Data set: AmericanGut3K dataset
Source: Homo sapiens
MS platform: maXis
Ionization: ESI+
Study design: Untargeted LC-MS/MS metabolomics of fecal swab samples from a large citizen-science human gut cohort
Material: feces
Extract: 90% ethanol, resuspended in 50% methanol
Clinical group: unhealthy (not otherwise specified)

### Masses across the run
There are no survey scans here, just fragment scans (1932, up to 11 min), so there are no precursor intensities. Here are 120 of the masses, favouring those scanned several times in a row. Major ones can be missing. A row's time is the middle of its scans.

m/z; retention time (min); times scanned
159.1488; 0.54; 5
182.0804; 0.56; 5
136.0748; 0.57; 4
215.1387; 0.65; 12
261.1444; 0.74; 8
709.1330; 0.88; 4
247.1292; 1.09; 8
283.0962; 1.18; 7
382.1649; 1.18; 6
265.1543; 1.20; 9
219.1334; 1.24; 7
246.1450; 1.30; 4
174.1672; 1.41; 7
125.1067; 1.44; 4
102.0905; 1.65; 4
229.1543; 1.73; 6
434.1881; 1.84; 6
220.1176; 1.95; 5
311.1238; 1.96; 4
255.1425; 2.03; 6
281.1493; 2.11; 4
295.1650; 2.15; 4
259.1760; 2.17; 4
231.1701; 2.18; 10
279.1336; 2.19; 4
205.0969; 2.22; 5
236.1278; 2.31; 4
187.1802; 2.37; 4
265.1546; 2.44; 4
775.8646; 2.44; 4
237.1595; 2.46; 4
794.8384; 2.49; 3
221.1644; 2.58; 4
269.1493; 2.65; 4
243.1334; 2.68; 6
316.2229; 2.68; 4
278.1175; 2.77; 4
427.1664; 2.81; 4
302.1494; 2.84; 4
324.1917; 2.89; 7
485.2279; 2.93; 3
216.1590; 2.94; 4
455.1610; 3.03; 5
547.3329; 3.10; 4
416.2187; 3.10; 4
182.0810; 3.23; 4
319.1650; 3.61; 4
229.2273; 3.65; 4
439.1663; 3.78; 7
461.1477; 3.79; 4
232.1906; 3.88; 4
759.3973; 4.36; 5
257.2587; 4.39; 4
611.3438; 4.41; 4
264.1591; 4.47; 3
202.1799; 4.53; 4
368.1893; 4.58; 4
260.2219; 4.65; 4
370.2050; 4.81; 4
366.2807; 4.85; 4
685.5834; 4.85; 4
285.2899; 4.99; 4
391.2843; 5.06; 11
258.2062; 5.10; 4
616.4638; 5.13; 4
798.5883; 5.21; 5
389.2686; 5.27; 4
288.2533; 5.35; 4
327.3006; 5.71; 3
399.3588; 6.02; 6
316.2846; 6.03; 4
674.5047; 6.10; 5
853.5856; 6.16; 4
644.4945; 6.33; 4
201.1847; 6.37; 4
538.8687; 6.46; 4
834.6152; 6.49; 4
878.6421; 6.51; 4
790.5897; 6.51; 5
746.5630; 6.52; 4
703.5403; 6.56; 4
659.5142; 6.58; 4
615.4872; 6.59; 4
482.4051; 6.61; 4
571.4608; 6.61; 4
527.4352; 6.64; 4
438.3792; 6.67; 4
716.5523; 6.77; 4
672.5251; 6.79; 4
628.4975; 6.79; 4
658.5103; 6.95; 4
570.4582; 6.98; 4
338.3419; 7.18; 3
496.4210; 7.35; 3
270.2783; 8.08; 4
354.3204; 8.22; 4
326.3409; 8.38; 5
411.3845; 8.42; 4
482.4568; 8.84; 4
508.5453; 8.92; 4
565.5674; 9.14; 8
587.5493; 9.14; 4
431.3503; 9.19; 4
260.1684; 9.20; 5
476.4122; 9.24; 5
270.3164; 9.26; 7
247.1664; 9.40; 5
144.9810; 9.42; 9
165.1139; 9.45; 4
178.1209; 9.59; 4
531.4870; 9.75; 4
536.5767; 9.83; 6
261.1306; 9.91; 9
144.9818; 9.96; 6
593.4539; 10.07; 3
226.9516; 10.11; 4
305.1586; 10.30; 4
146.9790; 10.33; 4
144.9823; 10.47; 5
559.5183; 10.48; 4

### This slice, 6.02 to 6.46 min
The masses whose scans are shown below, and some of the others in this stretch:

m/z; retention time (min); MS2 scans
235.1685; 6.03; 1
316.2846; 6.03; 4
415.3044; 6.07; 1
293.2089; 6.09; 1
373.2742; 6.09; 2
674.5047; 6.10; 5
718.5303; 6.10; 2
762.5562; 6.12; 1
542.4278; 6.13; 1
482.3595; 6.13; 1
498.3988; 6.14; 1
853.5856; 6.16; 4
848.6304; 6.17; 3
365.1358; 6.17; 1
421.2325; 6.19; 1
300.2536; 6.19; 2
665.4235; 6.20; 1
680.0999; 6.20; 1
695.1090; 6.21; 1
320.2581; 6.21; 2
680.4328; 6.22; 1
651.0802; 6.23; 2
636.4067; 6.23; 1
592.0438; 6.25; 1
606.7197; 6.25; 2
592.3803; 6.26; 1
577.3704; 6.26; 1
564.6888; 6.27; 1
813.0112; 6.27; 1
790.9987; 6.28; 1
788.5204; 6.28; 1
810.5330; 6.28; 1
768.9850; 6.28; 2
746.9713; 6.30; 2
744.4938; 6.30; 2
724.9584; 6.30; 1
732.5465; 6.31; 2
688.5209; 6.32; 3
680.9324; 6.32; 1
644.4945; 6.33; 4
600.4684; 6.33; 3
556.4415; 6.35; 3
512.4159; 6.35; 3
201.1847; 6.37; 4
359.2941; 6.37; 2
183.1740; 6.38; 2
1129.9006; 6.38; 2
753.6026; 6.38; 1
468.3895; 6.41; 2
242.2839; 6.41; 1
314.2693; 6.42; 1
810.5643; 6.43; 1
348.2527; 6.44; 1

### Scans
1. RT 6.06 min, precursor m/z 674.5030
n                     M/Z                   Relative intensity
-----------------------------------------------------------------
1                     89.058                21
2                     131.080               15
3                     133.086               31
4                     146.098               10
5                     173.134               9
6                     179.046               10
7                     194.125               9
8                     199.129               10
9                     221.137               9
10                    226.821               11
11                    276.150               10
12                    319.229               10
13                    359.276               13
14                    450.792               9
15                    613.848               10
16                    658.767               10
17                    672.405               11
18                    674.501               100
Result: Ion formula probably C33H72NO12+. This spectrum alone may not be enough to confirm it.

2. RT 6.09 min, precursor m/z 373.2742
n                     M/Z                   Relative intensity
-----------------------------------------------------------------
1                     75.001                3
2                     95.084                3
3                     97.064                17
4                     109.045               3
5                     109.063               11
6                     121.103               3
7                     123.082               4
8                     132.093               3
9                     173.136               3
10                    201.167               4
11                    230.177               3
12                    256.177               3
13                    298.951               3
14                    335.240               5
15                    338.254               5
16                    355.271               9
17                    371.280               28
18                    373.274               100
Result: Ion formula probably C24H37O3+.

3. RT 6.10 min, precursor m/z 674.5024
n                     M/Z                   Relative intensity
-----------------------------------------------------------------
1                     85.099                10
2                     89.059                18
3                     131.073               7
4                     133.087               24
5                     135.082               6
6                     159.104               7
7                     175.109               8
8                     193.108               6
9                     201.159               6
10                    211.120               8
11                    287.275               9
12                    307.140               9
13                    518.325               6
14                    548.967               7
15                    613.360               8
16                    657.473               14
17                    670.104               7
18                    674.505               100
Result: Precursor loses NH3 to 657.473. Small ions: 89.059 C4H9O2+. Often a marker: 89.059 (polyethylene glycol unit); isomers are possible.

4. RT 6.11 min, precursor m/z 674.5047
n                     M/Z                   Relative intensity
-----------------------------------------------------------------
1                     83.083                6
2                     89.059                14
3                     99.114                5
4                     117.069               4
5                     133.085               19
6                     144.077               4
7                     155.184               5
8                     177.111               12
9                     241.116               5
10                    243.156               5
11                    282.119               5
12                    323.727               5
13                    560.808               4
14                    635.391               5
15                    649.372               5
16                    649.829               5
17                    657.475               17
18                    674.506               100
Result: Ion formula probably C33H72NO12+.

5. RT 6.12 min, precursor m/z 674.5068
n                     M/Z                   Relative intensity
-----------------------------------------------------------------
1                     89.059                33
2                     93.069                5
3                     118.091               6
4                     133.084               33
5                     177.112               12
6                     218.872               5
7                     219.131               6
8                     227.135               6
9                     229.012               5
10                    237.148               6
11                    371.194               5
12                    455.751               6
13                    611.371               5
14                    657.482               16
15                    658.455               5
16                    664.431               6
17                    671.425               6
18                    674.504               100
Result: Ion formula probably C33H72NO12+. This spectrum alone may not be enough to confirm it.

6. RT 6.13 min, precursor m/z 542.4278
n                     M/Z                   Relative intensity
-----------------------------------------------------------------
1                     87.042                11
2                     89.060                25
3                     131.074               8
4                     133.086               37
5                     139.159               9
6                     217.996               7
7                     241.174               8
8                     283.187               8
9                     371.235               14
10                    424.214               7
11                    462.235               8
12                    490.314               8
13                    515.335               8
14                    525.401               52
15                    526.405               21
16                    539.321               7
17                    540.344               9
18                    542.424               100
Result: Precursor loses NH3 to 525.401. Small ions: 133.086 C6H13O3+, 89.060 C4H9O2+. Often a marker: 133.086 (polyethylene glycol unit), 89.060 (polyethylene glycol unit); isomers are possible.

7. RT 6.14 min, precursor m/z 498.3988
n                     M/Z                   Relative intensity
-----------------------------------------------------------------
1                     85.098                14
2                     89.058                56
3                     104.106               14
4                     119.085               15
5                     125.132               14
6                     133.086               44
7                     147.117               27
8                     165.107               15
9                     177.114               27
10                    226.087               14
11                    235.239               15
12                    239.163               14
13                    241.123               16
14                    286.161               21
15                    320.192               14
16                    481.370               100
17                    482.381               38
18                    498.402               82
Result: Precursor loses NH3 to 481.370. Small ions: 147.117 C11H15+, 133.086 C6H13O3+, 125.132 C9H17+, 119.085 C9H11+, 104.106 C5H14NO+. Often a marker: 133.086 (polyethylene glycol unit); isomers are possible.

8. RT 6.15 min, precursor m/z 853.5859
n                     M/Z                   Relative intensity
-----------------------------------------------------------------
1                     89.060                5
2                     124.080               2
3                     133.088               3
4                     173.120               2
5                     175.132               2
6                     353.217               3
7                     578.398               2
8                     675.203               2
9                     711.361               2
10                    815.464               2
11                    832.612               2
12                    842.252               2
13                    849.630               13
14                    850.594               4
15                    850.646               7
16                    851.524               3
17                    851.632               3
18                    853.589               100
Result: Ion formula probably C42H86NaO15+. This ion alone may not settle the call.

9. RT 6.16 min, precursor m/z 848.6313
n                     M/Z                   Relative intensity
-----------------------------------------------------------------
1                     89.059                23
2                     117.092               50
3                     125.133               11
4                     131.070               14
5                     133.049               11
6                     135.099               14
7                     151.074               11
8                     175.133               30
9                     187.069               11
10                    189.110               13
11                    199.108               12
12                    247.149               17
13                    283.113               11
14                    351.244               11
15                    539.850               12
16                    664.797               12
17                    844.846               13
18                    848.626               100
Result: Ion formula probably C42H90NO15+. This scan alone may not settle the call.

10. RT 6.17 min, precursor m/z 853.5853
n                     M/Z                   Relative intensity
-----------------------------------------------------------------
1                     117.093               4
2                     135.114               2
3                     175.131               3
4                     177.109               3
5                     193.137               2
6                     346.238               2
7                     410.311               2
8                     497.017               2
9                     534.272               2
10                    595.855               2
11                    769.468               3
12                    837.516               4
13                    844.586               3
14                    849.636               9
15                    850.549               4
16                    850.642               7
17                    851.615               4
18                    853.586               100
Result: Ion formula probably C42H86NaO15+. This ion alone may not settle the call.

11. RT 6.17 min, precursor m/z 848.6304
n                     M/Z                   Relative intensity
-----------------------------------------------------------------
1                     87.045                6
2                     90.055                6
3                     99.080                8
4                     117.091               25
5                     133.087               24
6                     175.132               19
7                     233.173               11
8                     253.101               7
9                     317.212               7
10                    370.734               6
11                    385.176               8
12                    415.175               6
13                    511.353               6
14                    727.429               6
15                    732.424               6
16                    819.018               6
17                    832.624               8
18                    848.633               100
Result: Ion formula probably C42H90NO15+. This scan alone may not settle the call.

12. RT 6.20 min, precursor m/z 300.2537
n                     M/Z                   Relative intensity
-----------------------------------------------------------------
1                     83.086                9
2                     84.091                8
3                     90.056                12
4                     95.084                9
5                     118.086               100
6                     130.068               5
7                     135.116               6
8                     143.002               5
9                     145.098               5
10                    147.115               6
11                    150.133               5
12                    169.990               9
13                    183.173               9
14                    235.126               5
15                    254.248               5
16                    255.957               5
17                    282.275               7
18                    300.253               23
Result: C17H34NO3+; most likely C17H33NO3 as [M+H]+. No structure assigned. (p = 0.88). Likely class: Carboxylic acids and derivatives.
Peaks:
  m/z 83.086 C6H11+
  m/z 95.084 C7H11+
  m/z 118.086 C5H12NO2+
  m/z 135.116 C10H15+
  m/z 183.173 C12H23O+
  m/z 254.248 C16H32NO+ (loss of CH2O2)
  m/z 300.253 C17H34NO3+ precursor

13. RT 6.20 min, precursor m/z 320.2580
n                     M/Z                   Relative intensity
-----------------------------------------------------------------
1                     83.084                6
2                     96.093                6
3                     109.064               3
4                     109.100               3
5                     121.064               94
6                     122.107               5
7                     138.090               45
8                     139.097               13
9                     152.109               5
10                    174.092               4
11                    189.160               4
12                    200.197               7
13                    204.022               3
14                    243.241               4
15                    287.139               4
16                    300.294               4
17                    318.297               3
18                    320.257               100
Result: Composition C20H34NO2+; not identified further. This scan alone may not settle the call. (p = 0.98).
Peaks:
  m/z 121.064 C8H9O+
  m/z 320.257 C20H34NO2+ precursor

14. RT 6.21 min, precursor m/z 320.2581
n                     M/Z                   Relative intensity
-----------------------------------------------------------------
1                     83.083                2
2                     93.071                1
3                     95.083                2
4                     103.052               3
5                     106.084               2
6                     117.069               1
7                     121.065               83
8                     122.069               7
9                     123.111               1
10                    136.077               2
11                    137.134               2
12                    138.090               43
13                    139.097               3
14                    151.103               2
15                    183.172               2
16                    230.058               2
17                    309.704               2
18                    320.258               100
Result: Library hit: CCCCCCCCCCCC(=O)NCCc1ccc(O)cc1; C20H33NO2; [M+H]+. Branching and double-bond position are not determined by this spectrum.
Peaks:
  m/z 121.065 C8H9O+
  m/z 320.258 C20H34NO2+ precursor

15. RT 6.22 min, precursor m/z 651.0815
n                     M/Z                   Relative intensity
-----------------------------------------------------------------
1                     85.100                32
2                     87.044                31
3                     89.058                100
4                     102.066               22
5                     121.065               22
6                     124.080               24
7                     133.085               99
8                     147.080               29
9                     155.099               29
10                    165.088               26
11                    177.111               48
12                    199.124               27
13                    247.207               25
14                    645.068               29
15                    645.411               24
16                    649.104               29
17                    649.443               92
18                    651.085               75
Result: Small ions: 121.065 C8H9O+, 87.044 C4H7O2+, 85.100 C6H13+.

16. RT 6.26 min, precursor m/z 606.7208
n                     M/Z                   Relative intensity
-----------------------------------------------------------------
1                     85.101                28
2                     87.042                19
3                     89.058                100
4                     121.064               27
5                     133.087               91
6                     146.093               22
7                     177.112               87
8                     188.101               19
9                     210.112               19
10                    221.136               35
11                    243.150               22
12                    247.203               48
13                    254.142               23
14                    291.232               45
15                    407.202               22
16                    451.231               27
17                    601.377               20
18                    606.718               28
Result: Small ions: 85.101 C6H13+.

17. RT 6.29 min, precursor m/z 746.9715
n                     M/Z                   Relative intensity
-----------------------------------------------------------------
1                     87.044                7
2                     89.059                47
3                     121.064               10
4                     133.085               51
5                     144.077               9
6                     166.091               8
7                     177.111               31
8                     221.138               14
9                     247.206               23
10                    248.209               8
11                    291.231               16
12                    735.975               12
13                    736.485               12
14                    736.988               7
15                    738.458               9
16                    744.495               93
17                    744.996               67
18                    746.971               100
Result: Small ions: 89.059 C4H9O2+, 87.044 C4H7O2+. Often a marker: 89.059 (polyethylene glycol unit); isomers are possible.

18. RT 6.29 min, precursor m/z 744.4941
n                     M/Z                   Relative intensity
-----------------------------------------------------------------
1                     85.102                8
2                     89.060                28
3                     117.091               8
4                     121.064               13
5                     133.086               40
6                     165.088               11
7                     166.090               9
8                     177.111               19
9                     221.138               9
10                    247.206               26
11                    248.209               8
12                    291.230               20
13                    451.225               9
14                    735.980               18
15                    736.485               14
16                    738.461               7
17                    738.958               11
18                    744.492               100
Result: Small ions: 133.086 C6H13O3+, 89.060 C4H9O2+, 85.102 C6H13+. Often a marker: 133.086 (polyethylene glycol unit), 89.060 (polyethylene glycol unit); isomers are possible.

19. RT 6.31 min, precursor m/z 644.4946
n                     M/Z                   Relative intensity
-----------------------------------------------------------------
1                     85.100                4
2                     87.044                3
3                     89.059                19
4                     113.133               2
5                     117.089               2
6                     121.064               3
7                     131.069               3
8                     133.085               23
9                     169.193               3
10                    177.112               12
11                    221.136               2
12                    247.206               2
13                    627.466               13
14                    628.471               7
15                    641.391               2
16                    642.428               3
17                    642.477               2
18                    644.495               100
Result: C32H70NO11+; most likely C32H66O11 as [M+NH4]+. No structure assigned. (p = 0.94). Likely class: Organooxygen compounds.
Ranked candidates for C32H66O11 [M+NH4]+:
  CCCCCCCCCCCCOCCOCCOCCOCCOCCOCCOCCOCCOCCOCCO (51%)
  other (49%)
Peaks:
  m/z 87.044 C4H7O2+
  m/z 89.059 C4H9O2+
  m/z 121.064 C8H9O+
  m/z 131.069 C6H11O3+
  m/z 133.085 C6H13O3+
  m/z 177.112 C8H17O4+
  m/z 247.206 C17H27O+
  m/z 627.466 C32H67O11+ (loss of NH3)
  m/z 644.495 C32H70NO11+ precursor

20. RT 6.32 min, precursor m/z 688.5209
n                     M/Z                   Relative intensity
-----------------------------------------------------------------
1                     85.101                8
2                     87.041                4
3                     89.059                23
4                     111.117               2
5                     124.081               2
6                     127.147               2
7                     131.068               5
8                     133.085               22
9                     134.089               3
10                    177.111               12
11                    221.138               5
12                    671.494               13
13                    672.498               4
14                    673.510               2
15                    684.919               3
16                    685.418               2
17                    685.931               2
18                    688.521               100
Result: C34H74NO12+; most likely C34H70O12 as [M+NH4]+. No structure assigned. (p = 0.85). Likely class: Organooxygen compounds.
Ranked candidates for C34H70O12 [M+NH4]+:
  CCCCCCCCCCCCOCCOCCOCCOCCOCCOCCOCCOCCOCCOCCOCCO (48%)
  other (52%)
Peaks:
  m/z 85.101 C6H13+
  m/z 89.059 C4H9O2+
  m/z 111.117 C8H15+
  m/z 127.147 C9H19+
  m/z 133.085 C6H13O3+
  m/z 177.111 C8H17O4+
  m/z 221.138 C10H21O5+
  m/z 671.494 C34H71O12+ (loss of NH3)
  m/z 688.521 C34H74NO12+ precursor

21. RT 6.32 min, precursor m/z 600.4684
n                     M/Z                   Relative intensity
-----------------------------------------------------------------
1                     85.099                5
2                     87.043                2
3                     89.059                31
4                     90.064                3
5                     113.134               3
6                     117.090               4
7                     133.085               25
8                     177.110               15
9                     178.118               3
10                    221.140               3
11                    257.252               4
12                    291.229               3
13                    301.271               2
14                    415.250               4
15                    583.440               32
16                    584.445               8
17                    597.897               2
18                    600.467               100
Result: Tentatively Polidocanol, CCCCCCCCCCCCOCCOCCOCCOCCOCCOCCOCCOCCOCCO or a related isomer (C30H62O10, [M+NH4]+). (p = 0.70). Likely class: Organooxygen compounds. This scan alone may not settle the call.
Peaks:
  m/z 87.043 C4H7O2+
  m/z 89.059 C4H9O2+
  m/z 133.085 C6H13O3+
  m/z 291.229 C19H31O2+
  m/z 415.250 C18H39O10+
  m/z 583.440 C30H63O10+ (loss of NH3)
  m/z 600.467 C30H66NO10+ precursor

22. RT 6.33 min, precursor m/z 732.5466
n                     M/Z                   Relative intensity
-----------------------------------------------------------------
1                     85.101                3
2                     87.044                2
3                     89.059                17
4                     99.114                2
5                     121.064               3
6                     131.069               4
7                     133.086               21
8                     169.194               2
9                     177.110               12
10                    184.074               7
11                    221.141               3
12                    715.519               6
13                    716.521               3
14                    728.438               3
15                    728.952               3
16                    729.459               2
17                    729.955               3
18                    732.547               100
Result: Precursor loses NH3 to 715.519. Small ions: 169.194 C12H25+, 89.059 C4H9O2+, 87.044 C4H7O2+, 85.101 C6H13+. Often a marker: 89.059 (polyethylene glycol unit); isomers are possible.

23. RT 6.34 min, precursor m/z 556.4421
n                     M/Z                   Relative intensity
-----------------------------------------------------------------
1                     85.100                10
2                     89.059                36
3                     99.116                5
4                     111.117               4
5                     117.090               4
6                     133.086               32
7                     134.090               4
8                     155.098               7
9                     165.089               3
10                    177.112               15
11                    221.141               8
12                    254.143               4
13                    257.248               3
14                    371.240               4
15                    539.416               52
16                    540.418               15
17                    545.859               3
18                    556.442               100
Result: Tentatively Octaethylene glycol monododecyl ether, CCCCCCCCCCCCOCCOCCOCCOCCOCCOCCOCCOCCO or a related isomer (C28H58O9, [M+NH4]+). (p = 0.60).
Peaks:
  m/z 85.100 C6H13+
  m/z 89.059 C4H9O2+
  m/z 99.116 C7H15+
  m/z 111.117 C8H15+
  m/z 117.090 C6H13O2+
  m/z 133.086 C6H13O3+
  m/z 177.112 C8H17O4+
  m/z 221.141 C13H19NO2+•
  m/z 257.248 C16H33O2+
  m/z 539.416 C28H59O9+ (loss of NH3)
  m/z 556.442 C28H62NO9+ precursor

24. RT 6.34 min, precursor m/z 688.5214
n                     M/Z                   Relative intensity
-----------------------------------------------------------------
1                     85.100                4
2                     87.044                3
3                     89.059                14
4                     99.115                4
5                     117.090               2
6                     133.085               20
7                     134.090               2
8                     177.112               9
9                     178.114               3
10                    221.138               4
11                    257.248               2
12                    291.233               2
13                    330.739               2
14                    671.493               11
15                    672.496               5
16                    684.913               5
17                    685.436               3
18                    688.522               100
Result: C34H74NO12+; most likely C34H70O12 as [M+NH4]+. No structure assigned. (p = 0.85). Likely class: Organooxygen compounds.
Ranked candidates for C34H70O12 [M+NH4]+:
  CCCCCCCCCCCCOCCOCCOCCOCCOCCOCCOCCOCCOCCOCCOCCO (48%)
  other (52%)
Peaks:
  m/z 85.100 C6H13+
  m/z 87.044 C4H7O2+
  m/z 89.059 C4H9O2+
  m/z 117.090 C6H13O2+
  m/z 133.085 C6H13O3+
  m/z 177.112 C8H17O4+
  m/z 221.138 C10H21O5+
  m/z 291.233 C19H31O2+
  m/z 671.493 C34H71O12+ (loss of NH3)
  m/z 688.522 C34H74NO12+ precursor

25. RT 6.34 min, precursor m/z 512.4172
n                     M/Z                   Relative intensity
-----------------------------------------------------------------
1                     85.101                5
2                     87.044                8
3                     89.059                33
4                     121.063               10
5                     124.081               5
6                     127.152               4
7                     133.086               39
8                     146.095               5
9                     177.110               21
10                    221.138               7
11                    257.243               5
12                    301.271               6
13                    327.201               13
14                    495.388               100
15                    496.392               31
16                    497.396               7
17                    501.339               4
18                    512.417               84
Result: Tentatively Dodecylheptaglycol, CCCCCCCCCCCCOCCOCCOCCOCCOCCOCCOCCO or a related isomer (C26H54O8, [M+NH4]+). (p = 0.67). Likely class: Organooxygen compounds.
Peaks:
  m/z 85.101 C6H13+
  m/z 87.044 C4H7O2+
  m/z 89.059 C4H9O2+
  m/z 133.086 C6H13O3+
  m/z 221.138 C10H21O5+
  m/z 327.201 C14H31O8+
  m/z 495.388 C26H55O8+ (loss of NH3)
  m/z 512.417 C26H58NO8+ precursor

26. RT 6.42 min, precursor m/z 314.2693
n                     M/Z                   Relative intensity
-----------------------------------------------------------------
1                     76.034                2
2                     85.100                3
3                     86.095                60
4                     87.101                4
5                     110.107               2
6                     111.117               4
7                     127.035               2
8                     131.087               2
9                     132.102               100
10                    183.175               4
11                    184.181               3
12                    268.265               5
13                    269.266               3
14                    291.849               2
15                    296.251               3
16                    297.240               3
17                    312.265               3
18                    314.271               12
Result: C18H36NO3+; most likely C18H35NO3 as [M+H]+. No structure assigned. (p = 0.96). Likely class: Carboxylic acids and derivatives.
Peaks:
  m/z 86.095 C5H12N+
  m/z 111.117 C8H15+
  m/z 132.102 C6H14NO2+
  m/z 183.175 C12H23O+
  m/z 314.271 C18H36NO3+ precursor

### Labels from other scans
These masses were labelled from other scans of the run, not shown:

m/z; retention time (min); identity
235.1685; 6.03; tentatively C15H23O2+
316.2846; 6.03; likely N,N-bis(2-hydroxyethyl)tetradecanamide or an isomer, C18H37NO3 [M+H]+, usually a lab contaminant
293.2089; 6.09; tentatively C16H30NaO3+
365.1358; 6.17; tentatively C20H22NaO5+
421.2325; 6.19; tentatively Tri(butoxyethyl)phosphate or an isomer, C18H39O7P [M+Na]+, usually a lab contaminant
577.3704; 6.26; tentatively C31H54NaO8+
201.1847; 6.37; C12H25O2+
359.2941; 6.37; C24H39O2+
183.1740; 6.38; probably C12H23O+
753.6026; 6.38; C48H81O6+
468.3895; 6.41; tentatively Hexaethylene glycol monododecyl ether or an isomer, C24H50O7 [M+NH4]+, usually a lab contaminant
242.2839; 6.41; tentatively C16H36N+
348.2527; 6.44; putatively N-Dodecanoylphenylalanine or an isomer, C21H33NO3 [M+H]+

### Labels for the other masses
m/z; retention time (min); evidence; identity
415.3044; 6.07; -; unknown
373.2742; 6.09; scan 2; tentatively C24H37O3+
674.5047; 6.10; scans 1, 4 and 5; tentatively C33H72NO12+
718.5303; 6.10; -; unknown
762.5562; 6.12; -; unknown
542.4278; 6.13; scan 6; unknown
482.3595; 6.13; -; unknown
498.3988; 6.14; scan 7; unknown
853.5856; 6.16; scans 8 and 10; tentatively C42H86NaO15+
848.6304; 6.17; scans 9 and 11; tentatively C42H90NO15+
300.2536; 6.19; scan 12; probably C17H33NO3 [M+H]+
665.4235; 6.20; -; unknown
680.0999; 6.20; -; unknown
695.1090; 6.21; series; likely a PEG-type polymer or detergent, one of a series with steps of C2H4O
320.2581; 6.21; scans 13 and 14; putatively CCCCCCCCCCCC(=O)NCCc1ccc(O)cc1 or an isomer, C20H33NO2 [M+H]+
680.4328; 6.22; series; likely a PEG-type polymer or detergent, one of a series with steps of C2H4O
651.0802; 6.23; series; likely a PEG-type polymer or detergent, one of a series with steps of C2H4O
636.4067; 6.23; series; likely a PEG-type polymer or detergent, one of a series with steps of C2H4O
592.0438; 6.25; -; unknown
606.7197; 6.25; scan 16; unknown
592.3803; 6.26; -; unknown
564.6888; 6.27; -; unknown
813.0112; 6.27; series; likely a PEG-type polymer or detergent, one of a series with steps of C2H4O
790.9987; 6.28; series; likely a PEG-type polymer or detergent, one of a series with steps of C2H4O
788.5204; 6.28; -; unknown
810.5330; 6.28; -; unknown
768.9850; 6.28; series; likely a PEG-type polymer or detergent, one of a series with steps of C2H4O
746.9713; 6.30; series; likely a PEG-type polymer or detergent, one of a series with steps of C2H4O
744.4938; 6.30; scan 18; unknown
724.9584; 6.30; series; likely a PEG-type polymer or detergent, one of a series with steps of C2H4O
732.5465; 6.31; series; likely a PEG-type polymer or detergent, one of a series with steps of C2H4O
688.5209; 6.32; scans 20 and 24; probably C34H70O12 [M+NH4]+, in a PEG-type series, so probably a contaminant
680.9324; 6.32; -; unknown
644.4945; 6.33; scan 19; probably C32H66O11 [M+NH4]+, in a PEG-type series, so probably a contaminant
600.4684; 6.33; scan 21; tentatively Polidocanol or an isomer, C30H62O10 [M+NH4]+, usually a lab contaminant
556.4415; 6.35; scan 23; tentatively Octaethylene glycol monododecyl ether or an isomer, C28H58O9 [M+NH4]+, usually a lab contaminant
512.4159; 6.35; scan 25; tentatively Dodecylheptaglycol or an isomer, C26H54O8 [M+NH4]+, usually a lab contaminant
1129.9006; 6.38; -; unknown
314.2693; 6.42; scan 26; probably C18H35NO3 [M+H]+
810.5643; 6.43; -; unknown